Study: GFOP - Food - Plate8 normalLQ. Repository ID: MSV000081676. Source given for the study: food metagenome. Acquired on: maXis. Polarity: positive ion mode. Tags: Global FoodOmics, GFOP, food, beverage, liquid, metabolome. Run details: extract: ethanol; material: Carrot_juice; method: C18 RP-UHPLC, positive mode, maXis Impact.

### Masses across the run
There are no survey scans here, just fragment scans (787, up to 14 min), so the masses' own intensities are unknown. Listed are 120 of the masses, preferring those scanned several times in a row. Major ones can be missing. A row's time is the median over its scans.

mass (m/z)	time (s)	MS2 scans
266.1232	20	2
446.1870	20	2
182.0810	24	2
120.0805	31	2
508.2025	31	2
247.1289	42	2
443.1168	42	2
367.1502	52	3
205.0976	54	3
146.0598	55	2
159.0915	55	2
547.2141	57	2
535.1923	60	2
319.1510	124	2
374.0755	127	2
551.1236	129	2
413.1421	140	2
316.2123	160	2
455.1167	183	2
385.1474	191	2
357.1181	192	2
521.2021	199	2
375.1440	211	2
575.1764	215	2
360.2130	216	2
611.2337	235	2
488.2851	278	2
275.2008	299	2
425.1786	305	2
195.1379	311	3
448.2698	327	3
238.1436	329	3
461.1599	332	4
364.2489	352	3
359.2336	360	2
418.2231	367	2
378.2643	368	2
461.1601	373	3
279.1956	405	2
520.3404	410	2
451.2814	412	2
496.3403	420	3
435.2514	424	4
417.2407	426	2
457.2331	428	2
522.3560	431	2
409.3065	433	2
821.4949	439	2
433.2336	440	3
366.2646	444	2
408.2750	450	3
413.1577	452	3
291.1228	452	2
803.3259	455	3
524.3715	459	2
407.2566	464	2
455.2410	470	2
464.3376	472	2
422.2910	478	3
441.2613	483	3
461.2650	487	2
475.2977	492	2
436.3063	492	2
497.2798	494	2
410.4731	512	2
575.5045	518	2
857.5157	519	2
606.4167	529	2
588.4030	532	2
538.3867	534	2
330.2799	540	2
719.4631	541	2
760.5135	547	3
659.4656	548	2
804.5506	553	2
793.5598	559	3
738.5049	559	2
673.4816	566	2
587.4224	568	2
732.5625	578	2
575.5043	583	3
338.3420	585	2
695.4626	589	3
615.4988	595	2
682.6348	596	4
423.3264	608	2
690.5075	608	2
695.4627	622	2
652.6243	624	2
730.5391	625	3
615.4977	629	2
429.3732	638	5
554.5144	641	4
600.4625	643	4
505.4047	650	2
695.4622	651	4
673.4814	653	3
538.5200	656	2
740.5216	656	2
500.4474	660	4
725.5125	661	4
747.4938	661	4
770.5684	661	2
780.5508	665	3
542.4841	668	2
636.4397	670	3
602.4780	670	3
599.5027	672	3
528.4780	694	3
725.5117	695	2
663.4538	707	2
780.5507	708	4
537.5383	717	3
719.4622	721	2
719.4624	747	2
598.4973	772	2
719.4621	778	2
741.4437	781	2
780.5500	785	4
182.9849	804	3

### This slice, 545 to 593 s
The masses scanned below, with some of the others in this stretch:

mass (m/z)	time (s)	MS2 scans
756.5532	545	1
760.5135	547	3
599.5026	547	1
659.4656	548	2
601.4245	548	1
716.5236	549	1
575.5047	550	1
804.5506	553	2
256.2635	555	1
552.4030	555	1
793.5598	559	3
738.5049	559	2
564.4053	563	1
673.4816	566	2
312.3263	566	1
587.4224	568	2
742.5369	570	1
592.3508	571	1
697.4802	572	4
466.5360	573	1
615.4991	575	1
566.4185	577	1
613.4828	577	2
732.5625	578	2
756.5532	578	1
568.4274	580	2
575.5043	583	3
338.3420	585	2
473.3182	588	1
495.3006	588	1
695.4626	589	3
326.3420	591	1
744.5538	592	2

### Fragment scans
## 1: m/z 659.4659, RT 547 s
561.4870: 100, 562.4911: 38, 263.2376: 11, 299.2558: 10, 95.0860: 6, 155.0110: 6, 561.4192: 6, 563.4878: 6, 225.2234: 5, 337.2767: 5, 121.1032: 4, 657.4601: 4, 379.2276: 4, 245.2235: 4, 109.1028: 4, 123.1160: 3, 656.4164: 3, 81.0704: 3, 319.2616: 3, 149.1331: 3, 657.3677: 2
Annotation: Precursor loses H3PO4 to 561.4870. By mass alone: 95.0860 C7H11+. No formula scored well. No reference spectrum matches.

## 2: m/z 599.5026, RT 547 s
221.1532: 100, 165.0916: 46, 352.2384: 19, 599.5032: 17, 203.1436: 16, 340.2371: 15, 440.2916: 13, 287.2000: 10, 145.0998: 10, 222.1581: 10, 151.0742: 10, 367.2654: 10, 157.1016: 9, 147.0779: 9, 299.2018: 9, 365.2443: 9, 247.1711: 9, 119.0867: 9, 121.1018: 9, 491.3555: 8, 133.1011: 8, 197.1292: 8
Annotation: Best ion formula, uncertain: C39H67O4+. Confidence 0.69.
Assigned peaks:
121.1018 = C9H13+
133.1011 = C10H13+
151.0742 = C9H11O2+
157.1016 = C12H13+
165.0916 = C10H13O2+
203.1436 = C14H19O+
221.1532 = C14H21O2+
287.2000 = C19H27O2+
599.5032 = precursor

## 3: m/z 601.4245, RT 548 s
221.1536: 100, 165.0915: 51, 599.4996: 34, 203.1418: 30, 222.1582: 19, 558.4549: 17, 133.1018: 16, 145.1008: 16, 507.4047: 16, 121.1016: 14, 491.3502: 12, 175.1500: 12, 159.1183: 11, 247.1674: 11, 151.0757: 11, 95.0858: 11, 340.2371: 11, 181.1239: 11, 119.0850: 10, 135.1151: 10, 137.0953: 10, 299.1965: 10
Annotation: Best ion formula, uncertain: C40H57O4+. The call may need more than this one scan. Confidence 0.56.
Assigned peaks:
95.0858 = C7H11+
119.0850 = C9H11+
121.1016 = C9H13+
133.1018 = C10H13+
137.0953 = C9H13O+
145.1008 = C11H13+
151.0757 = C9H11O2+
165.0915 = C10H13O2+
221.1536 = C14H21O2+
491.3502 = C33H47O3+

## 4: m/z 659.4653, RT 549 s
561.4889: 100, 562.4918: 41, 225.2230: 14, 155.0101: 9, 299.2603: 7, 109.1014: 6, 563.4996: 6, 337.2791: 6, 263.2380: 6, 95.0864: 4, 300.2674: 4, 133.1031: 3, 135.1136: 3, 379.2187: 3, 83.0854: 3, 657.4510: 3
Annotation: Precursor loses H3PO4 to 561.4889. By mass alone: 109.1014 C8H13+. No formula scored well. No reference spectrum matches.

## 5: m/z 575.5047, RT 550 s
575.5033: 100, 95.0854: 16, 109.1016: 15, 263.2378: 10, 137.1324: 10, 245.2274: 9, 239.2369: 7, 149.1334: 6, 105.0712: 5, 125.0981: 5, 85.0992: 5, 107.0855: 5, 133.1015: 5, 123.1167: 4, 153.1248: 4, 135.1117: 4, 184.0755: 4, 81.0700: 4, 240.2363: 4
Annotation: Best ion formula, uncertain: C37H67O4+. Confidence 0.76.
Assigned peaks:
81.0700 = C6H9+
95.0854 = C7H11+
107.0855 = C8H11+
109.1016 = C8H13+
123.1167 = C9H15+
133.1015 = C10H13+
137.1324 = C10H17+
239.2369 = C16H31O+
263.2378 = C18H31O+
575.5033 = precursor

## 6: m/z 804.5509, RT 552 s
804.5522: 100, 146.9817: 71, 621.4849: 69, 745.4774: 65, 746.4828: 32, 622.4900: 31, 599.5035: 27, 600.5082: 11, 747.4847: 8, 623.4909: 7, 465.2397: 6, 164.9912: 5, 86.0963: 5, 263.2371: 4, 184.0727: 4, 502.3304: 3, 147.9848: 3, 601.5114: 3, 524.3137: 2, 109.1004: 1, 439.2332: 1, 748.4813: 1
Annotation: Tentatively the lipid PC 36:4 (C44H80NO8P, [M+Na]+). Confidence 0.60.
Assigned peaks:
86.0963 = C5H12N+
146.9817 = C2H5NaO4P+
164.9912 = C2H7NaO5P+
263.2371 = C18H31O+
465.2397 = C25H38O6P+
502.3304 = C26H49NO6P+
599.5035 = C39H67O4+
745.4774 = C41H71NaO8P+ loss of C3H9N
804.5522 = precursor

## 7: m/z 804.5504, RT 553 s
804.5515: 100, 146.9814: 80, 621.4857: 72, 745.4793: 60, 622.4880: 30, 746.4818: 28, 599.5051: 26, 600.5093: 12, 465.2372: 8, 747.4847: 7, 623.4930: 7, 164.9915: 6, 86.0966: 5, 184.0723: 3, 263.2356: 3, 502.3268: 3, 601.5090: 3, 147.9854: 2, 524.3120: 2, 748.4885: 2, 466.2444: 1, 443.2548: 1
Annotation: Tentatively the lipid PC 36:4 (C44H80NO8P, [M+Na]+). Confidence 0.60.
Assigned peaks:
86.0966 = C5H12N+
146.9814 = C2H5NaO4P+
164.9915 = C2H7NaO5P+
465.2372 = C23H39NaO6P+
745.4793 = C41H71NaO8P+ loss of C3H9N
804.5515 = precursor

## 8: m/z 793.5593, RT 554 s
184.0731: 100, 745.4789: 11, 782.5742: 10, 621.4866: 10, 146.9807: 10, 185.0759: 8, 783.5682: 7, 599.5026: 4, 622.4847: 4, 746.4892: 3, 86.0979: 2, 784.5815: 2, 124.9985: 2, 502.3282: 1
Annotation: Best ion formula, uncertain: C45H79NO8P+. What was isolated is the M+1 isotope of that ion. Confidence 0.71.

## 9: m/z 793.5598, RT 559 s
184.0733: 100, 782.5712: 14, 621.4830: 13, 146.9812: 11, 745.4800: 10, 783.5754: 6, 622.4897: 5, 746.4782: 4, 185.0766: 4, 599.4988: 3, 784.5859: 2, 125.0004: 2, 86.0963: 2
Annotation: Best ion formula, uncertain: C45H79NO8P+. What was isolated is the M+1 isotope of that ion. Confidence 0.51.

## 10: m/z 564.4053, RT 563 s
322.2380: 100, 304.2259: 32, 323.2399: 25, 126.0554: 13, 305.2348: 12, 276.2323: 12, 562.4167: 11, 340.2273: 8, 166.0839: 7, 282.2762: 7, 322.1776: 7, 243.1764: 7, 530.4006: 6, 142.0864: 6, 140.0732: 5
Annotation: By mass alone: 142.0864 C7H12NO2+, 126.0554 C6H8NO2+. No formula scored well. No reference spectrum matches.

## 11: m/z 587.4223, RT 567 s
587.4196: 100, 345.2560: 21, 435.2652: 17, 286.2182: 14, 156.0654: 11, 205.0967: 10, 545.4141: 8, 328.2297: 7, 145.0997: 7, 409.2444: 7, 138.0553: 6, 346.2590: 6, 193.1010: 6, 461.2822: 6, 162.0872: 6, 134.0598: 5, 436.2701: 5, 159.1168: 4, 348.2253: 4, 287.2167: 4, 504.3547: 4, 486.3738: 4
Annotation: By mass alone: 159.1168 C12H15+, 156.0654 C7H10NO3+, 138.0553 C7H8NO2+. No formula scored well. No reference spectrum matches.

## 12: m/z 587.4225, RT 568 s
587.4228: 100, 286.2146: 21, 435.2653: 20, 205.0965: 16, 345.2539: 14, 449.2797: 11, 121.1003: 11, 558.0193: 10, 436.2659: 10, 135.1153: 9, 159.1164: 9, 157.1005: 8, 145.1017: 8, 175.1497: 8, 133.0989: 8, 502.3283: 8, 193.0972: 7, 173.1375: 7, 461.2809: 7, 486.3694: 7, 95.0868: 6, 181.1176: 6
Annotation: By mass alone: 159.1164 C12H15+, 157.1005 C12H13+, 145.1017 C11H13+, 121.1003 C9H13+. No formula scored well. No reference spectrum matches.

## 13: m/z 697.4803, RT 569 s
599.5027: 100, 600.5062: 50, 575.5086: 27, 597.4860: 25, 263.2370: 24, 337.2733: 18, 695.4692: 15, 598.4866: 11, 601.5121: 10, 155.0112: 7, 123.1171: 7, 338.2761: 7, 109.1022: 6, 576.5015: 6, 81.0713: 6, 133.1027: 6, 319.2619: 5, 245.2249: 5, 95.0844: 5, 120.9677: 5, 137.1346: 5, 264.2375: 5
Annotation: C39H70O8P+; most likely C39H69O8P as [M+H]+. No structure assigned. Confidence 0.91. Class: Glycerophospholipids. This scan alone may not settle the call.
Assigned peaks:
120.9677 = C2H2O4P+
123.1171 = C9H15+
155.0112 = C3H8O5P+
263.2370 = C18H31O+
319.2619 = C21H35O2+
337.2733 = C21H37O3+
597.4860 = C39H65O4+
599.5027 = C39H67O4+ loss of H3PO4

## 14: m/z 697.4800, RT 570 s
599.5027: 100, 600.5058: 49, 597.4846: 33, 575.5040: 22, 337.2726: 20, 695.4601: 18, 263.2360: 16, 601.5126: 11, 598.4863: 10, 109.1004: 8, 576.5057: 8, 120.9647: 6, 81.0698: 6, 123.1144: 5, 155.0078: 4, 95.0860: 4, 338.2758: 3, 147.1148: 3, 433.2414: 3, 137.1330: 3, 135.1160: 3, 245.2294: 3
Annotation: C39H70O8P+; most likely C39H69O8P as [M+H]+. No structure assigned. Confidence 0.89. Class: Glycerophospholipids.
Assigned peaks:
81.0698 = C6H9+
109.1004 = C8H13+
263.2360 = C18H31O+
337.2726 = C21H37O3+
575.5040 = C37H67O4+
597.4846 = C39H65O4+
599.5027 = C39H67O4+ loss of H3PO4

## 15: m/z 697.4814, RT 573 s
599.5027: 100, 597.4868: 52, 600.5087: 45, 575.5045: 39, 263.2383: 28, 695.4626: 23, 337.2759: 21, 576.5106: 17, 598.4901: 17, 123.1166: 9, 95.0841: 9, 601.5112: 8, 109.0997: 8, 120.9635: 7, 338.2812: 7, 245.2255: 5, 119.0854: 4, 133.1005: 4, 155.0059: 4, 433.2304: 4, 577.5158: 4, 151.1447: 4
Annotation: C39H70O8P+; most likely C39H69O8P as [M+H]+. No structure assigned. Confidence 0.88. Class: Glycerophospholipids.
Assigned peaks:
119.0854 = C9H11+
123.1166 = C9H15+
133.1005 = C10H13+
245.2255 = C18H29+
575.5045 = C37H67O4+
597.4868 = C39H65O4+
599.5027 = C39H67O4+ loss of H3PO4

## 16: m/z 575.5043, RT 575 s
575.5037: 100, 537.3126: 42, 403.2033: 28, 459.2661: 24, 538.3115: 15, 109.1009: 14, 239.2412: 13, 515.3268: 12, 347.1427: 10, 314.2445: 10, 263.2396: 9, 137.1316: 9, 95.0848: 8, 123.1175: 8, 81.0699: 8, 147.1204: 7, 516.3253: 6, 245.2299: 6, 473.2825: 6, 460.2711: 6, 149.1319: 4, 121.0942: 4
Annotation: Best ion formula, uncertain: C37H67O4+. Some main peaks are unassigned, so the spectrum may be mixed.

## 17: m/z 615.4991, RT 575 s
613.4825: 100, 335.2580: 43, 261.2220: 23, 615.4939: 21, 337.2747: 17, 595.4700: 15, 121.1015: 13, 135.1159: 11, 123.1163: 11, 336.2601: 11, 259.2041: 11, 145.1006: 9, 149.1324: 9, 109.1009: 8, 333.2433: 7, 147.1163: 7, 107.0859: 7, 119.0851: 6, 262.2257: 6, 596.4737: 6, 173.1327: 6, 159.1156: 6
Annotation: Ion formula C39H67O5+; adduct and structure open. Confidence 0.95. Class: Glycerolipids.
Assigned peaks:
107.0859 = C8H11+
109.1009 = C8H13+
119.0851 = C9H11+
121.1015 = C9H13+
123.1163 = C9H15+
135.1159 = C10H15+
145.1006 = C11H13+
147.1163 = C11H15+
149.1324 = C11H17+
173.1327 = C13H17+
259.2041 = C18H27O+
261.2220 = C18H29O+
333.2433 = C21H33O3+
335.2580 = C21H35O3+
337.2747 = C21H37O3+
615.4939 = precursor

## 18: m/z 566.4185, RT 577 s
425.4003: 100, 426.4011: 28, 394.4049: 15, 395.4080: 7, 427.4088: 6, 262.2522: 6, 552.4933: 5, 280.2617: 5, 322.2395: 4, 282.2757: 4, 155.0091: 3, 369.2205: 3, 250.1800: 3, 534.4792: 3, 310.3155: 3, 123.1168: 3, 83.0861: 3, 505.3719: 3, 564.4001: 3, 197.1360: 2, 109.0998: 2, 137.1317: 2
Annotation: C34H57NNaO4+; most likely C34H57NO4 as [M+Na]+. No structure assigned. Confidence 0.79. Class: Prenol lipids. Another ion of the same compound would help confirm this.
Assigned peaks:
262.2522 = C18H32N+
280.2617 = C16H35NNaO+
394.4049 = C26H52NO+
425.4003 = C27H53O3+

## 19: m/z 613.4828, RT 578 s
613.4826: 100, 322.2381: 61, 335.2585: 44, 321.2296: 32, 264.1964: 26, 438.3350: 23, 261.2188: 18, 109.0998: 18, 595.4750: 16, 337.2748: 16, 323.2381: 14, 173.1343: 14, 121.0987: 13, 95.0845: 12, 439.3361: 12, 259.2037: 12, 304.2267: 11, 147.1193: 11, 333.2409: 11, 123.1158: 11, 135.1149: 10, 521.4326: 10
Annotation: Best ion formula, uncertain: C39H65O5+.

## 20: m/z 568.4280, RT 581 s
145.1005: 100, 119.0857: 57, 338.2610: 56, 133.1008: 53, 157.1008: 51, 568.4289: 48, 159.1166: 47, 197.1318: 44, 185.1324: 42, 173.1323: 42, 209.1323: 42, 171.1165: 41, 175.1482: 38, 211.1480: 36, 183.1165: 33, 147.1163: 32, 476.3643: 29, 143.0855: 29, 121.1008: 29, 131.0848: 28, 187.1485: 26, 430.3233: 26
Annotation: By mass alone: 173.1323 C13H17+, 171.1165 C13H15+, 159.1166 C12H15+, 157.1008 C12H13+, 147.1163 C11H15+, 145.1005 C11H13+, 143.0855 C11H11+, 133.1008 C10H13+, 131.0848 C10H11+, 121.1008 C9H13+, 119.0857 C9H11+. Ranked ion formulas (unconfirmed): C36H59NO2P+ 0.15. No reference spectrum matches.

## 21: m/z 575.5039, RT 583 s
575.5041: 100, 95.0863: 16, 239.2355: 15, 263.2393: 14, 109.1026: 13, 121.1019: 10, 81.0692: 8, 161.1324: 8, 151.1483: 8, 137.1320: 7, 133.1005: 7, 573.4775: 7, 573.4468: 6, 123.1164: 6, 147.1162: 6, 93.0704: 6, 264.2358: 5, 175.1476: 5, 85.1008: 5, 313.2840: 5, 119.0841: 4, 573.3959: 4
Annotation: Best ion formula, uncertain: C37H67O4+. The call may need more than this one scan. Confidence 0.68.
Assigned peaks:
81.0692 = C6H9+
85.1008 = C6H13+
93.0704 = C7H9+
95.0863 = C7H11+
121.1019 = C9H13+
123.1164 = C9H15+
133.1005 = C10H13+
137.1320 = C10H17+
147.1162 = C11H15+
151.1483 = C11H19+
161.1324 = C12H17+
175.1476 = C13H19+
575.5041 = precursor

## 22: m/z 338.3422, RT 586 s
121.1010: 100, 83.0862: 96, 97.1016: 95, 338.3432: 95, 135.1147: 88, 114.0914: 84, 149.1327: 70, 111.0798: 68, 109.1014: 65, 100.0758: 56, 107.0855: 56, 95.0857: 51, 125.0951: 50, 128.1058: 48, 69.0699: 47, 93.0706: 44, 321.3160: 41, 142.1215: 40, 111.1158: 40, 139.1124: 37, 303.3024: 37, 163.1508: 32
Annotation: C22H44NO+; most likely C22H43NO as [M+H]+. No structure assigned. Confidence 0.96. Class: Fatty Acyls.
Assigned peaks:
69.0699 = C5H9+
83.0862 = C6H11+
93.0706 = C7H9+
95.0857 = C7H11+
97.1016 = C7H13+
100.0758 = C5H10NO+
107.0855 = C8H11+
109.1014 = C8H13+
111.0798 = C7H11O+
111.1158 = C8H15+
114.0914 = C6H12NO+
121.1010 = C9H13+
125.0951 = C8H13O+
139.1124 = C9H15O+
149.1327 = C11H17+
321.3160 = C22H41O+ loss of NH3
338.3432 = precursor

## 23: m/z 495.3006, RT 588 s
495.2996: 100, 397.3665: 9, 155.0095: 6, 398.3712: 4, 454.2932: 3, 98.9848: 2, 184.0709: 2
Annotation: Ion formula C29H45NaO3P+; adduct and structure open. Another ion of the same compound would help confirm this.

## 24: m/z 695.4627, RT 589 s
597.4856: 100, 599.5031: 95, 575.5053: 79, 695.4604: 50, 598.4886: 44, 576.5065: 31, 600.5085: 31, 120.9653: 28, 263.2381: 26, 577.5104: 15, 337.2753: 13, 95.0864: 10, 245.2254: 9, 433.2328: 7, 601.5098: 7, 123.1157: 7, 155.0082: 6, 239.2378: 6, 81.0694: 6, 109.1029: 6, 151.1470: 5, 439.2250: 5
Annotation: C37H69NaO8P+; most likely C37H69O8P as [M+Na]+. No structure assigned.

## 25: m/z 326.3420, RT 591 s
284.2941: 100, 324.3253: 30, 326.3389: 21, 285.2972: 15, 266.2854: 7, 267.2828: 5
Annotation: C21H44NO+; most likely C21H43NO as [M+H]+. No structure assigned. Confidence 0.85.
Assigned peaks:
284.2941 = C18H38NO+ loss of C3H6
326.3389 = precursor

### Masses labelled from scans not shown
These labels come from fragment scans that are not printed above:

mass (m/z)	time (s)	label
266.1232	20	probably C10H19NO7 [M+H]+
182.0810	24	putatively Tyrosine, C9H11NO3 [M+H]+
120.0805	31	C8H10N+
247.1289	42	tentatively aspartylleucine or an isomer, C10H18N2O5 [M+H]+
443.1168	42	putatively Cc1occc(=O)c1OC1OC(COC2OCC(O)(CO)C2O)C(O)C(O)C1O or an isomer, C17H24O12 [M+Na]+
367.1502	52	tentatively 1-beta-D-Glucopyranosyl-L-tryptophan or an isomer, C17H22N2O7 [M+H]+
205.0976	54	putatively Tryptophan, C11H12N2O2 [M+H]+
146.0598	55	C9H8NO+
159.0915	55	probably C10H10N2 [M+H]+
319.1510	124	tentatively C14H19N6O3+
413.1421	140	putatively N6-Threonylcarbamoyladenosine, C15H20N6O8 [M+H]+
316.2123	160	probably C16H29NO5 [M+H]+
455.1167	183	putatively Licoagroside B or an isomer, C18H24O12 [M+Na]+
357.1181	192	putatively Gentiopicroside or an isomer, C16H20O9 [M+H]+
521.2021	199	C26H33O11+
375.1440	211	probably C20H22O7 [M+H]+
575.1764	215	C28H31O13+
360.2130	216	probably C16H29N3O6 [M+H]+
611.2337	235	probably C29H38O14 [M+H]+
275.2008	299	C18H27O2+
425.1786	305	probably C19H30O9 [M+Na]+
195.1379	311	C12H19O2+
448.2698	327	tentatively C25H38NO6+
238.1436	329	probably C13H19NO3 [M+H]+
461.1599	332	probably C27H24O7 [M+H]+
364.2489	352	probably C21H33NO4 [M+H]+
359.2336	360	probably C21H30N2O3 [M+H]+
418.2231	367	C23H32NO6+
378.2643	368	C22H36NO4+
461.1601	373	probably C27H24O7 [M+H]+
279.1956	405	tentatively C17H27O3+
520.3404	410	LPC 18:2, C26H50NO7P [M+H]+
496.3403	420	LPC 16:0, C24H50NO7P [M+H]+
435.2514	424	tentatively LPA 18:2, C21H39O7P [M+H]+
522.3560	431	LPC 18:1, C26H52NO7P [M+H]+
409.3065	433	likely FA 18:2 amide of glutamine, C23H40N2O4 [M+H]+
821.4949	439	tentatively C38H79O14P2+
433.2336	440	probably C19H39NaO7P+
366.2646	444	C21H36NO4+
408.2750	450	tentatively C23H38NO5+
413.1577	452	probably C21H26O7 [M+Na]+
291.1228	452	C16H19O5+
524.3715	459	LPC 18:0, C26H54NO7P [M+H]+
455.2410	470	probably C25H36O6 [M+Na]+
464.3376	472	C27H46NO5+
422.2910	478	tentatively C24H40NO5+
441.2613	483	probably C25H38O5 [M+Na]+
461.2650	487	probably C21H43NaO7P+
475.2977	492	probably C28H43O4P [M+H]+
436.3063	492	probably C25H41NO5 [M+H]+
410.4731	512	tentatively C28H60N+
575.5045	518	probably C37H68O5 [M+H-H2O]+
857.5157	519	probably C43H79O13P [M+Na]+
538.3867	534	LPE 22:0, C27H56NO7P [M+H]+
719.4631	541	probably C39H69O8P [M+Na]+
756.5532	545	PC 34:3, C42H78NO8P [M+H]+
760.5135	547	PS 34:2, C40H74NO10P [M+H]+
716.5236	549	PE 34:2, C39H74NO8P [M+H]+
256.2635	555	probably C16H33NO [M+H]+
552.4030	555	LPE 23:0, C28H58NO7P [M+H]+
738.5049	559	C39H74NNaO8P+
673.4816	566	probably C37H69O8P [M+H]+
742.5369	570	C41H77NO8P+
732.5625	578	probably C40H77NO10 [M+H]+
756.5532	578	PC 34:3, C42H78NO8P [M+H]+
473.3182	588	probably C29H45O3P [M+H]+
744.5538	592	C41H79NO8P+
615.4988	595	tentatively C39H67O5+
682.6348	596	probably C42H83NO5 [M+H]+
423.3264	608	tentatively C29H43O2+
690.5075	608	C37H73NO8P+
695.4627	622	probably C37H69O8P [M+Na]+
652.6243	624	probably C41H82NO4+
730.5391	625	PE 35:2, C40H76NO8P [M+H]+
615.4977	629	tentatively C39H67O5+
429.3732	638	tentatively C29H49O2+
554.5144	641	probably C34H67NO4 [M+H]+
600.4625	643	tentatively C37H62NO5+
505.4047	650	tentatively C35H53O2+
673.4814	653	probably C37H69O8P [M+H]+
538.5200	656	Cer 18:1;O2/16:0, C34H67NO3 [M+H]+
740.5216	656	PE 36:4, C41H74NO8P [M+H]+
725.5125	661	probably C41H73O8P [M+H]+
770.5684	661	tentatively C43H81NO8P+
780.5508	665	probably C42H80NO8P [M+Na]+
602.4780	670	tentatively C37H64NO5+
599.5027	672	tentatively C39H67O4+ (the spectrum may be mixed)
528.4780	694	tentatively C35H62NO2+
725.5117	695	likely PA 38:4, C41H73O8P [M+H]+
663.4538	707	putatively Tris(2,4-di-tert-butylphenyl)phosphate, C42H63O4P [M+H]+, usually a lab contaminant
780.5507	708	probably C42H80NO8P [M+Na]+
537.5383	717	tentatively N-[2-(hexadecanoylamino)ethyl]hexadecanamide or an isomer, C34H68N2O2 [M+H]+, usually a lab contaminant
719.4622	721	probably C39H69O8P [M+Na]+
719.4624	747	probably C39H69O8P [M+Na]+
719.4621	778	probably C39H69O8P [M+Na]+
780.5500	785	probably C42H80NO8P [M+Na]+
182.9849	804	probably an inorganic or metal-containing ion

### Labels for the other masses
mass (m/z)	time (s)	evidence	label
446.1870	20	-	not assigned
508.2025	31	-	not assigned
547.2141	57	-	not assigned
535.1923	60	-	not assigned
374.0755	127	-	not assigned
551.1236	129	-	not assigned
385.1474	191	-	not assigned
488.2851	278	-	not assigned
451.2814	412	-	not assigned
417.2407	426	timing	probably [M+H-H2O]+ of the molecule that gives 435.2514 (tentatively LPA 18:2)
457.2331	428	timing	probably [M+Na]+ of the molecule that gives 435.2514 (tentatively LPA 18:2)
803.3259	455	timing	probably [2M+Na]+ of the molecule that gives 413.1577 (C21H26O7)
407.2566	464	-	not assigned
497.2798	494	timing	probably [M+Na]+ of the molecule that gives 475.2977 (C28H43O4P)
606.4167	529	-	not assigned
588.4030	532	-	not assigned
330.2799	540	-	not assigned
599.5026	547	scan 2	tentatively C39H67O4+
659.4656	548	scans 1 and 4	not assigned
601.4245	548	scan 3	tentatively C40H57O4+
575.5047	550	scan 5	tentatively C37H67O4+
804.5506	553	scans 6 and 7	tentatively PC 36:4, C44H80NO8P [M+Na]+
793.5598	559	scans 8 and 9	perhaps an isotope peak of C45H79NO8P+
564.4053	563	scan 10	not assigned
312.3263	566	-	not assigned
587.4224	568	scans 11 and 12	not assigned
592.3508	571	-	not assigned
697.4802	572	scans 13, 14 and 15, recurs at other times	probably C39H69O8P [M+H]+ (perhaps background, or a peak's tail)
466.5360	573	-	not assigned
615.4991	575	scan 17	C39H67O5+
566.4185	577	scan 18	probably C34H57NO4 [M+Na]+
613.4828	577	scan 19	tentatively C39H65O5+
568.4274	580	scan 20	not assigned
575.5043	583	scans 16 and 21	tentatively C37H67O4+ (the spectrum may be mixed)
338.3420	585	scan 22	probably C22H43NO [M+H]+
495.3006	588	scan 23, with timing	probably [M+Na]+ of the molecule that gives 473.3182 (C29H45O3P)
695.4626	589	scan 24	probably C37H69O8P [M+Na]+
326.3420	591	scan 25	probably C21H43NO [M+H]+
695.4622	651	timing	probably [M+Na]+ of the molecule that gives 673.4814 (C37H69O8P)
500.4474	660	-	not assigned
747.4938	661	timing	probably [M+Na]+ of the molecule that gives 725.5125 (C41H73O8P)
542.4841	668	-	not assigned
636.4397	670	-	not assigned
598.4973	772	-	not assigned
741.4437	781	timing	probably [M+2Na-H]+ of the molecule that gives 719.4621 (C39H69O8P)

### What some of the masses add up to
- At 424 s, 3 masses probably come from one molecule, tentatively LPA 18:2 (C21H39O7P): 435.2514 [M+H]+, 457.2331 [M+Na]+ and 417.2407 [M+H-H2O]+.
- At 452 s, 2 masses probably come from one molecule, C21H26O7: 413.1577 [M+Na]+ and 803.3259 [2M+Na]+.
- At 492 s, 2 masses probably come from one molecule, C28H43O4P: 475.2977 [M+H]+ and 497.2798 [M+Na]+.
- At 588 s, 2 masses probably come from one molecule, C29H45O3P: 473.3182 [M+H]+ and 495.3006 [M+Na]+.
- At 653 s, 2 masses probably come from one molecule, C37H69O8P: 673.4814 [M+H]+ and 695.4622 [M+Na]+.
- At 661 s, 2 masses probably come from one molecule, C41H73O8P: 725.5125 [M+H]+ and 747.4938 [M+Na]+.
- At 778 s, 2 masses probably come from one molecule, C39H69O8P: 719.4621 [M+Na]+ and 741.4437 [M+2Na-H]+.